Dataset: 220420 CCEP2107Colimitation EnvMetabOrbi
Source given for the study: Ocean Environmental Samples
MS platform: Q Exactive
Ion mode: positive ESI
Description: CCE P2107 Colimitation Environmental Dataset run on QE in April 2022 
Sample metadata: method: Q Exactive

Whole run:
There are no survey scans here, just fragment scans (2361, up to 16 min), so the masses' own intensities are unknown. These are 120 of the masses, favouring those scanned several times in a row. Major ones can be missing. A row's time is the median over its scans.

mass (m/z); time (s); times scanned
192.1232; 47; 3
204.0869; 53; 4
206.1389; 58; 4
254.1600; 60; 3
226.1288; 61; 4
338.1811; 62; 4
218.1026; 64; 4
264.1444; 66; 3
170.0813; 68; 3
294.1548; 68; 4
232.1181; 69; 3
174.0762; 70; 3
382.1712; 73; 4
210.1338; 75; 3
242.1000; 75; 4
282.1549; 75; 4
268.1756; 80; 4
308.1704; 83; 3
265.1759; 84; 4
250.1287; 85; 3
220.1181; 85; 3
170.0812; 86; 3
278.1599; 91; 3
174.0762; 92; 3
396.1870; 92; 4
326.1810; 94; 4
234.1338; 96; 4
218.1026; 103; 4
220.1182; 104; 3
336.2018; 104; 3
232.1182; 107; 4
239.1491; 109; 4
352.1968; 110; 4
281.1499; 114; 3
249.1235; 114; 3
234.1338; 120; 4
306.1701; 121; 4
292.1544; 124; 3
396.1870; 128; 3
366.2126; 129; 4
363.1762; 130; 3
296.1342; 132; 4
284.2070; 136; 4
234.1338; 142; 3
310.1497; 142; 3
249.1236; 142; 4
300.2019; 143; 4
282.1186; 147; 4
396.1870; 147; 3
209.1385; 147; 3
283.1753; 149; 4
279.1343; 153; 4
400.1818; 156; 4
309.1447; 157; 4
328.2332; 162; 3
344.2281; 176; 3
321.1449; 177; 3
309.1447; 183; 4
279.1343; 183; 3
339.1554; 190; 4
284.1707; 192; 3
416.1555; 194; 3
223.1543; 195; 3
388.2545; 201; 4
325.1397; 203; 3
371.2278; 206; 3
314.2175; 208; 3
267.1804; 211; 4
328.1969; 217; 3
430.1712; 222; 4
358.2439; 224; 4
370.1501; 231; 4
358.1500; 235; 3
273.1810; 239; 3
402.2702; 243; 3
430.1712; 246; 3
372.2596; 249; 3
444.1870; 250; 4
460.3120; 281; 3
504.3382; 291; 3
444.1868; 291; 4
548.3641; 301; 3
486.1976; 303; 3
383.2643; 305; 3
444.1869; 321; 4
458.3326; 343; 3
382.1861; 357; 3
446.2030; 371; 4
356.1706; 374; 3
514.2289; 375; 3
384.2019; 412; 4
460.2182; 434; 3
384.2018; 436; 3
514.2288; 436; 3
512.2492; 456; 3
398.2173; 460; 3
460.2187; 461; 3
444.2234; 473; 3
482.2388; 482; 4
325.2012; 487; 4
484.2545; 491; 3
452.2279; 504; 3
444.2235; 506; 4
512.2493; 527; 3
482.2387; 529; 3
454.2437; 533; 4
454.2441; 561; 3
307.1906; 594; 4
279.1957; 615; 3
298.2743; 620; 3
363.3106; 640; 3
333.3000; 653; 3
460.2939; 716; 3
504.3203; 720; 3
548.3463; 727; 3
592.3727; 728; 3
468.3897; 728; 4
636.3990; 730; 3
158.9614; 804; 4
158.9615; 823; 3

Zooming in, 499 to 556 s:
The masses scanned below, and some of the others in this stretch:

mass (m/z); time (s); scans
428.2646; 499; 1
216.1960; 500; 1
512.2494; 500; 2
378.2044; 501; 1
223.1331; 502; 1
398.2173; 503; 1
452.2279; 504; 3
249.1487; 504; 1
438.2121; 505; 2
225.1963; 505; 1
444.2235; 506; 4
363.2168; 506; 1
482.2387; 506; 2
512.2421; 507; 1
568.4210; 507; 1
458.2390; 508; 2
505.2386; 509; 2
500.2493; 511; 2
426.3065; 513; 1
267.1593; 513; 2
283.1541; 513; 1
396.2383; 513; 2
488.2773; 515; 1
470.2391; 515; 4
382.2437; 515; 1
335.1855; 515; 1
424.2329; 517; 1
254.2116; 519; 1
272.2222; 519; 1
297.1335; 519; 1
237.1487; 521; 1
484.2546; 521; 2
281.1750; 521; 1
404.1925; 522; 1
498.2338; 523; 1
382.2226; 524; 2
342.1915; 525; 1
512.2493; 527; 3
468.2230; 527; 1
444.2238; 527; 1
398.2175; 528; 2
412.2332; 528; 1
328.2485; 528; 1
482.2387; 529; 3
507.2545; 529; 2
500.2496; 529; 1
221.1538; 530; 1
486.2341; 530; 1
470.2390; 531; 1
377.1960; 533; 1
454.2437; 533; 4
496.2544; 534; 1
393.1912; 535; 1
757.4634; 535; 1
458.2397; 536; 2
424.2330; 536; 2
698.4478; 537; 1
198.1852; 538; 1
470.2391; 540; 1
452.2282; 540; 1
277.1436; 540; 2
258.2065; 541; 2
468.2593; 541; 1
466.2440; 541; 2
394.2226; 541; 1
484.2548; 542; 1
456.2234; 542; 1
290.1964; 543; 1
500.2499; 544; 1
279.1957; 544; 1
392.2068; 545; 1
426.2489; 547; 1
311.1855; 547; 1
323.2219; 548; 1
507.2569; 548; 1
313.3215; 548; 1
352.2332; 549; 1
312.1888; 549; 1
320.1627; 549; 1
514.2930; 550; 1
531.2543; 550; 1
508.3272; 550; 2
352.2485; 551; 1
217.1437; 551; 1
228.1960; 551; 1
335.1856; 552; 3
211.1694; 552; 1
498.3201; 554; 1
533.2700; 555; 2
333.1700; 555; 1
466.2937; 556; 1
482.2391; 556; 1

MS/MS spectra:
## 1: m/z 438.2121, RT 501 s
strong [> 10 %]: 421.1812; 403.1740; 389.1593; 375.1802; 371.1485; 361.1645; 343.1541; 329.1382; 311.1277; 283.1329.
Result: C22H32NO8+; most likely C22H28O8 as [M+NH4]+. No structure assigned.

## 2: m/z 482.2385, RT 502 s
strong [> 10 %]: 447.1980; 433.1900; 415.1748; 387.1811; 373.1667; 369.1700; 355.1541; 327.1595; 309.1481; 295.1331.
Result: Assigned ions: 415.1748 C23H27O7+, 387.1811 C22H27O6+, 369.1700 C22H25O5+, 355.1541 C21H23O5+. Ion formula C24H36NO9+; adduct and structure open.

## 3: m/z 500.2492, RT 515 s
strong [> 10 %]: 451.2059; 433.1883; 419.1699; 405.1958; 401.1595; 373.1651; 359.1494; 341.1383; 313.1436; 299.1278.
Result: C24H38NO10+; most likely C24H34O10 as [M+NH4]+. No structure assigned.

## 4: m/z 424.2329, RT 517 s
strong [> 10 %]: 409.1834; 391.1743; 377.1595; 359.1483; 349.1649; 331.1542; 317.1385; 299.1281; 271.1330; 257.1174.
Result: Ion formula probably C22H34NO7+.

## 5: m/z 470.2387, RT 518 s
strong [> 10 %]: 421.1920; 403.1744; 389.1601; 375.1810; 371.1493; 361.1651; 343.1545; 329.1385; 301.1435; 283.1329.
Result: Ion formula C23H36NO9+; adduct and structure open.

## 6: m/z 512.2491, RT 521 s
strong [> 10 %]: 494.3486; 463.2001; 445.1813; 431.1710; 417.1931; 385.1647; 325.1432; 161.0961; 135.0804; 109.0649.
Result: C25H38NO10+; most likely C25H34O10 as [M+NH4]+. No structure assigned.

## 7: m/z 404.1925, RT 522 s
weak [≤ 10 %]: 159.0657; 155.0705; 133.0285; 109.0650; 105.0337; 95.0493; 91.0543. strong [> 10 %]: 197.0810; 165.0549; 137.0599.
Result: Fragments: 197.0810 C10H13O4+, 165.0549 C9H9O3+, 137.0599 C8H9O2+, 109.0650 C7H9O+, 95.0493 C6H7O+, 91.0543 C7H7+. Ion formula probably C18H30NO9+.

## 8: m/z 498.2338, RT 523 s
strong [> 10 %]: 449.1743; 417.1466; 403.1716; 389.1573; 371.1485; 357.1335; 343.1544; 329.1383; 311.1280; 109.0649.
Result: C24H36NO10+; most likely C24H32O10 as [M+NH4]+. No structure assigned. This scan alone may not settle the call.

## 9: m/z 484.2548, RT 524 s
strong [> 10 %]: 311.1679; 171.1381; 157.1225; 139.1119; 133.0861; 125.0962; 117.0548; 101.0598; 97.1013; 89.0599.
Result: Assigned product ions: 157.1225 C9H17O2+, 125.0962 C8H13O+, 117.0548 C5H9O3+, 101.0598 C5H9O2+, 97.1013 C7H13+, 89.0599 C4H9O2+. Ion formula probably C24H38NO9+.

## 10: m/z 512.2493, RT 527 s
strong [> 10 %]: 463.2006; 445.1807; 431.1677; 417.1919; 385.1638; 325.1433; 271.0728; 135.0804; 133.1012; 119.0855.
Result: C25H38NO10+; most likely C25H34O10 as [M+NH4]+. No structure assigned.

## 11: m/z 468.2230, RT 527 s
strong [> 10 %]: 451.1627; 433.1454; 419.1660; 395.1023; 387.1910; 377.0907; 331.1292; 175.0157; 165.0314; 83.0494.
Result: C23H34NO9+; most likely C23H30O9 as [M+NH4]+. No structure assigned. Much of the strong signal is not assigned to this ion.

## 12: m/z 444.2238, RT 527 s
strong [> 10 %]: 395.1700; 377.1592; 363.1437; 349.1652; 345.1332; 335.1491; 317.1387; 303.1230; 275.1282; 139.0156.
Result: Peaks explained: 395.1700 C20H27O8+, 363.1437 C19H23O7+, 335.1491 C18H23O6+, 317.1387 C18H21O5+. C21H34NO9+; most likely C21H30O9 as [M+NH4]+. No structure assigned.

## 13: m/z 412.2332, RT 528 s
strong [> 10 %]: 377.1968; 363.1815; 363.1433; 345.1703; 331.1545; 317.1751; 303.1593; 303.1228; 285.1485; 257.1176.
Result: Fragment formulas: 377.1968 C21H29O6+, 363.1815 C20H27O6+, 345.1703 C20H25O5+, 317.1751 C19H25O4+, 303.1593 C18H23O4+, 285.1485 C18H21O3+. C21H34NO7+; most likely C21H30O7 as [M+NH4]+. No structure assigned.

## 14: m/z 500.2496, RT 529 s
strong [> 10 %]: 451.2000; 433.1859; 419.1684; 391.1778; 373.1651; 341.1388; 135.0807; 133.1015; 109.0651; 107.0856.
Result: Peaks explained: 373.1651 C21H25O6+, 135.0807 C9H11O+, 109.0651 C7H9O+, 107.0856 C8H11+. C24H38NO10+; most likely C24H34O10 as [M+NH4]+. No structure assigned.

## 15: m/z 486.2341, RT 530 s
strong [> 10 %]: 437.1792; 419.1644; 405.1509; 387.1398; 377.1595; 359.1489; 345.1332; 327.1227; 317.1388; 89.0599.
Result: C23H36NO10+; most likely C23H32O10 as [M+NH4]+. No structure assigned.

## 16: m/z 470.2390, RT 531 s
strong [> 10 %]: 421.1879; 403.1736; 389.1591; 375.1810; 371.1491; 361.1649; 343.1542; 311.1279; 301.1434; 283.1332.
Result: C23H36NO9+; most likely C23H32O9 as [M+NH4]+. No structure assigned.

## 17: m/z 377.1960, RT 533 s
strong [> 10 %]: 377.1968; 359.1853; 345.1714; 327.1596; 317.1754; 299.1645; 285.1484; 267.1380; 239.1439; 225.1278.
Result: Elutes with scan 13, and together they fit one molecule, C21H30O7, as [M+NH4]+ there and [M+H-H2O]+ here. So this ion is probably C21H29O6+.

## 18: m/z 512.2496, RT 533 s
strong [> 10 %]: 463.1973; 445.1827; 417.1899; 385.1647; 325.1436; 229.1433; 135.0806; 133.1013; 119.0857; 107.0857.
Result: Ion formula probably C25H38NO10+.

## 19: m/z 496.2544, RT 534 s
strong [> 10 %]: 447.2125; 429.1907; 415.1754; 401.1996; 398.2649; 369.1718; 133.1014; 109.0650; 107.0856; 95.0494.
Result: Ion formula probably C25H38NO9+.

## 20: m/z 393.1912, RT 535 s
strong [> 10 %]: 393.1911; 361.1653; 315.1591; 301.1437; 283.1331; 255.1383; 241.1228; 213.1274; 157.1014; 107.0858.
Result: C21H29O7+; most likely C21H28O7 as [M+H]+. No structure assigned.

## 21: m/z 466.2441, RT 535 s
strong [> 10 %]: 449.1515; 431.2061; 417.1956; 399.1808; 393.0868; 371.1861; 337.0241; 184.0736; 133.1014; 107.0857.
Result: Peaks explained: 431.2061 C24H31O7+, 399.1808 C23H27O6+, 371.1861 C22H27O5+, 107.0857 C8H11+. Ion formula probably C24H36NO8+.

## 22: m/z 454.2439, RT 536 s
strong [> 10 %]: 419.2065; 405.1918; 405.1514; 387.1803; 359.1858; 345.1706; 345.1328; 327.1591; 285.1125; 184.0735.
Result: Losses from the precursor: H2O + NH3 to 419.2065.

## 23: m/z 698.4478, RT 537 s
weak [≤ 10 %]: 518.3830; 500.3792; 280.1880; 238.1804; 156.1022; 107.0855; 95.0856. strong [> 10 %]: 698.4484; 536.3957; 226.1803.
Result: Ion formula probably C37H64NO11+. This scan alone may not settle the call.

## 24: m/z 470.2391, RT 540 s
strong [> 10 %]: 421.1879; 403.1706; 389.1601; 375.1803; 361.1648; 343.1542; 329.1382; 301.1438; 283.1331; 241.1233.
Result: Peaks explained: 389.1601 C21H25O7+, 343.1542 C20H23O5+. C23H36NO9+; most likely C23H32O9 as [M+NH4]+. No structure assigned.

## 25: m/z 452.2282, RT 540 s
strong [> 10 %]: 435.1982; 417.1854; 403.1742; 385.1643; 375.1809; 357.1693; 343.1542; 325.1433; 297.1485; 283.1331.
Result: C23H34NO8+; most likely C23H30O8 as [M+NH4]+. No structure assigned.

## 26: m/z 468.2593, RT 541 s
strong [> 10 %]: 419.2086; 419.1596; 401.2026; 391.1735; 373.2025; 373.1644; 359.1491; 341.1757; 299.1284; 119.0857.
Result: Ion formula C24H38NO8+; adduct and structure open. This scan alone may not settle the call.

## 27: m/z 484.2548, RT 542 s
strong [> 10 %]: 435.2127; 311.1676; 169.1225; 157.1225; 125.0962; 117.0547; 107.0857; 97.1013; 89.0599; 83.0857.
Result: Peaks explained: 169.1225 C10H17O2+, 157.1225 C9H17O2+, 125.0962 C8H13O+, 117.0547 C5H9O3+, 97.1013 C7H13+, 89.0599 C4H9O2+. Ion formula probably C24H38NO9+.

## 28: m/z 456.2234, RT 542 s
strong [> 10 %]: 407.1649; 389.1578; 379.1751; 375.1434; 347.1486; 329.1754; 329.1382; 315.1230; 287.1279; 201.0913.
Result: C22H34NO9+; most likely C22H30O9 as [M+NH4]+. No structure assigned.

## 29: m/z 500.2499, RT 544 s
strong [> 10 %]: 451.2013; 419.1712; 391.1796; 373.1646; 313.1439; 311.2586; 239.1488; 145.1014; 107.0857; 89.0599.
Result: C24H38NO10+; most likely C24H34O10 as [M+NH4]+. No structure assigned. This scan alone may not settle the call.

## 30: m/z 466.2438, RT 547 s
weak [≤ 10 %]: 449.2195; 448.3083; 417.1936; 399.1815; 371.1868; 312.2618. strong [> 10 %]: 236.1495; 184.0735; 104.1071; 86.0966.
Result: Small ions: 104.1071 C5H14NO+, 86.0966 C5H12N+.

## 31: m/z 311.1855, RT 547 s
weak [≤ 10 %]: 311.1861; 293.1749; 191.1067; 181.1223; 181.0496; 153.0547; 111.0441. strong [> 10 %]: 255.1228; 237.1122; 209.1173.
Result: Assigned ions: 293.1749 C17H25O4+, 255.1228 C13H19O5+, 237.1122 C13H17O4+, 209.1173 C12H17O3+, 191.1067 C12H15O2+, 153.0547 C8H9O3+. C17H27O5+; most likely C17H26O5 as [M+H]+. No structure assigned.

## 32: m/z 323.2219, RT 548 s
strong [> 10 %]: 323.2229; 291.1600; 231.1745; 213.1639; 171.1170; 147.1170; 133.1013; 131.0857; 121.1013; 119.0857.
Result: Fragment formulas: 231.1745 C16H23O+, 133.1013 C10H13+. A weak lead: MG 16:4, C19H30O4, [M+H]+.

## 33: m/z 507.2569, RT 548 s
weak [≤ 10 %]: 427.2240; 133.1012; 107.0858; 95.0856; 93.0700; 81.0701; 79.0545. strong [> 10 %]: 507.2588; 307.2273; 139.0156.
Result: A weak lead: MGMG 16:4, C25H40O9, [M+Na]+. Another ion of the same compound would help confirm this.

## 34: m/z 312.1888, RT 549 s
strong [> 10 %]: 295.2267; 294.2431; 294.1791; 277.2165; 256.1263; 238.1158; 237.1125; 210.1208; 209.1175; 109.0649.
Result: Ion formula probably C17H27O5+. The selected precursor is its M+1 isotope peak.

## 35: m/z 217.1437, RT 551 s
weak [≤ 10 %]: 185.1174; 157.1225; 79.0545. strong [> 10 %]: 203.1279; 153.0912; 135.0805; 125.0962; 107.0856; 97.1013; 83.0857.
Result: Assigned product ions: 203.1279 C10H19O4+, 125.0962 C8H13O+, 97.1013 C7H13+. Likely Dimethyl azelate, COC(=O)CCCCCCCC(=O)OC (C11H20O4, [M+H]+).
Structure candidates for C11H20O4 [M+H]+, most likely first: Dimethyl azelate, COC(=O)CCCCCCCC(=O)OC 71%; 10-Methoxy-10-oxodecanoic acid, COC(=O)CCCCCCCCC(=O)O 4%; something else 25%

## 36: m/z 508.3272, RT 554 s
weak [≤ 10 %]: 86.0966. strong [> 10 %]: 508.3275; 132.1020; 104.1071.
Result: Assigned product ions: 132.1020 C6H14NO2+, 104.1071 C5H14NO+. [M+H]+ of C28H45NO7; probably CCC=CCC=CCC=CCC=CCC=CCC(=O)OCC(O)COC(OCC[N+](C)(C)C)C(=O)[O-] or a near isomer.

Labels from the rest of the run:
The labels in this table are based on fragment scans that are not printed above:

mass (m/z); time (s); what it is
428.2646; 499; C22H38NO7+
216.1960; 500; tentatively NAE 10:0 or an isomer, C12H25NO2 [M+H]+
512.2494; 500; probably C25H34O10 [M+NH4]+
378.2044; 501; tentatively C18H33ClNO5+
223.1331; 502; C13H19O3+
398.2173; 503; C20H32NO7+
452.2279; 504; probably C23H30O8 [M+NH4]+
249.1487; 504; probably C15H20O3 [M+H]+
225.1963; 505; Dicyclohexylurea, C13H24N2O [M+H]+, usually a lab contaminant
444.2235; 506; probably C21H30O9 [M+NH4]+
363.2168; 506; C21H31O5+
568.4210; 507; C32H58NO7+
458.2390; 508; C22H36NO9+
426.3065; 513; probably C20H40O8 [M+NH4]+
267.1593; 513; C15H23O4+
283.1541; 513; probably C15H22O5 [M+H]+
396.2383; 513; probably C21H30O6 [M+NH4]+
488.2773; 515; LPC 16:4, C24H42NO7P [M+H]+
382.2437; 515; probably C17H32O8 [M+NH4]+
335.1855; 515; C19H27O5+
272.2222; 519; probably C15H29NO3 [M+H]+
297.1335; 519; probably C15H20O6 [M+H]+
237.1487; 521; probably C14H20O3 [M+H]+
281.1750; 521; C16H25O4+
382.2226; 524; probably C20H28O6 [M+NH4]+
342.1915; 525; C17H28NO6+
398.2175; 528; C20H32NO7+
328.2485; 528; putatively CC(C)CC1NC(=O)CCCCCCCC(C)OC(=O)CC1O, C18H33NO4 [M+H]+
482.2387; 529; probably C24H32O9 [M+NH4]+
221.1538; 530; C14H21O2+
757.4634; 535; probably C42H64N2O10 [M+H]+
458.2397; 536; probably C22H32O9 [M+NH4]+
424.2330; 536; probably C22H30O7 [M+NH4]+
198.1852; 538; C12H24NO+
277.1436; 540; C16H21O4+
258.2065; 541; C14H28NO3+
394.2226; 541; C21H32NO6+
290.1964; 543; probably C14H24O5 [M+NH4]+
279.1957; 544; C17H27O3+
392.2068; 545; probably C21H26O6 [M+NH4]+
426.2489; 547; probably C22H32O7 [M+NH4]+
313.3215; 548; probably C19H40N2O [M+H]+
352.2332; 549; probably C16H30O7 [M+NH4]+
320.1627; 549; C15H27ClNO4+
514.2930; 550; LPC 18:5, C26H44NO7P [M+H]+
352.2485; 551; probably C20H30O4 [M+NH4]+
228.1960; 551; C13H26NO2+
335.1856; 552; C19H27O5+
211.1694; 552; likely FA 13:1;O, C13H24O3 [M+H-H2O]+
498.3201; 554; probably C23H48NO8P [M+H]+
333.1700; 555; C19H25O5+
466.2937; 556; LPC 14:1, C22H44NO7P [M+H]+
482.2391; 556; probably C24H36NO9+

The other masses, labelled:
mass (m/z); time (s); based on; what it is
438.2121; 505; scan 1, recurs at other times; probably C22H28O8 [M+NH4]+ (perhaps background, or a peak's tail)
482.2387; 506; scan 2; C24H36NO9+
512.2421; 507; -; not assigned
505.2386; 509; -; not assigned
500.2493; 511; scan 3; probably C24H34O10 [M+NH4]+
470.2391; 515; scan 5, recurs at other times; C23H36NO9+ (perhaps background, or a peak's tail)
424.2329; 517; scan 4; tentatively C22H34NO7+
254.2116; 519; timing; probably [M+H-H2O]+ of the molecule that gives 272.2222 (C15H29NO3)
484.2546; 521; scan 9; tentatively C24H38NO9+
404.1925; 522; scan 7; tentatively C18H30NO9+
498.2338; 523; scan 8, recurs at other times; probably C24H32O10 [M+NH4]+ (perhaps background, or a peak's tail)
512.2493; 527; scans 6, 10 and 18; probably C25H34O10 [M+NH4]+
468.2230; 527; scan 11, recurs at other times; probably C23H30O9 [M+NH4]+ (the spectrum may be mixed) (perhaps background, or a peak's tail)
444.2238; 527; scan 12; probably C21H30O9 [M+NH4]+
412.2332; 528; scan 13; probably C21H30O7 [M+NH4]+
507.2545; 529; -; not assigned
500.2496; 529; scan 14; probably C24H34O10 [M+NH4]+
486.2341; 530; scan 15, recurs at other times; probably C23H32O10 [M+NH4]+ (perhaps background, or a peak's tail)
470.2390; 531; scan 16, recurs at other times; probably C23H32O9 [M+NH4]+ (perhaps background, or a peak's tail)
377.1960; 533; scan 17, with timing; probably [M+H-H2O]+ of the molecule that gives 412.2332 (C21H30O7)
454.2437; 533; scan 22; not assigned
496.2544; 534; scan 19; tentatively C25H38NO9+
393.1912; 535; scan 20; probably C21H28O7 [M+H]+
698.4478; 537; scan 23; tentatively C37H64NO11+
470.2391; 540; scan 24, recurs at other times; probably C23H32O9 [M+NH4]+ (perhaps background, or a peak's tail)
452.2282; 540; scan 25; probably C23H30O8 [M+NH4]+
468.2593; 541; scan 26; probably C24H38NO8+
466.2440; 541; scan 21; tentatively C24H36NO8+
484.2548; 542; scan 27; tentatively C24H38NO9+
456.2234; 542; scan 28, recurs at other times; probably C22H30O9 [M+NH4]+ (perhaps background, or a peak's tail)
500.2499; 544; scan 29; probably C24H34O10 [M+NH4]+
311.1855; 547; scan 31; probably C17H26O5 [M+H]+
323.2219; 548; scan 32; tentatively MG 16:4, C19H30O4 [M+H]+
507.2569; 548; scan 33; tentatively MGMG 16:4, C25H40O9 [M+Na]+
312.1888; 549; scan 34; perhaps an isotope peak of C17H27O5+
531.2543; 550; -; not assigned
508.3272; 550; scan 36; likely CCC=CCC=CCC=CCC=CCC=CCC(=O)OCC(O)COC(OCC[N+](C)(C)C)C(=O)[O-] or an isomer, C28H45NO7 [M+H]+
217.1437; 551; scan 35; likely Dimethyl azelate, C11H20O4 [M+H]+
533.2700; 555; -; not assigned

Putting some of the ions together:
- At 519 s, 2 masses probably come from one molecule, C15H29NO3: 272.2222 [M+H]+ and 254.2116 [M+H-H2O]+.
- At 528 s, 2 masses probably come from one molecule, C21H30O7: 412.2332 [M+NH4]+ and 377.1960 [M+H-H2O]+.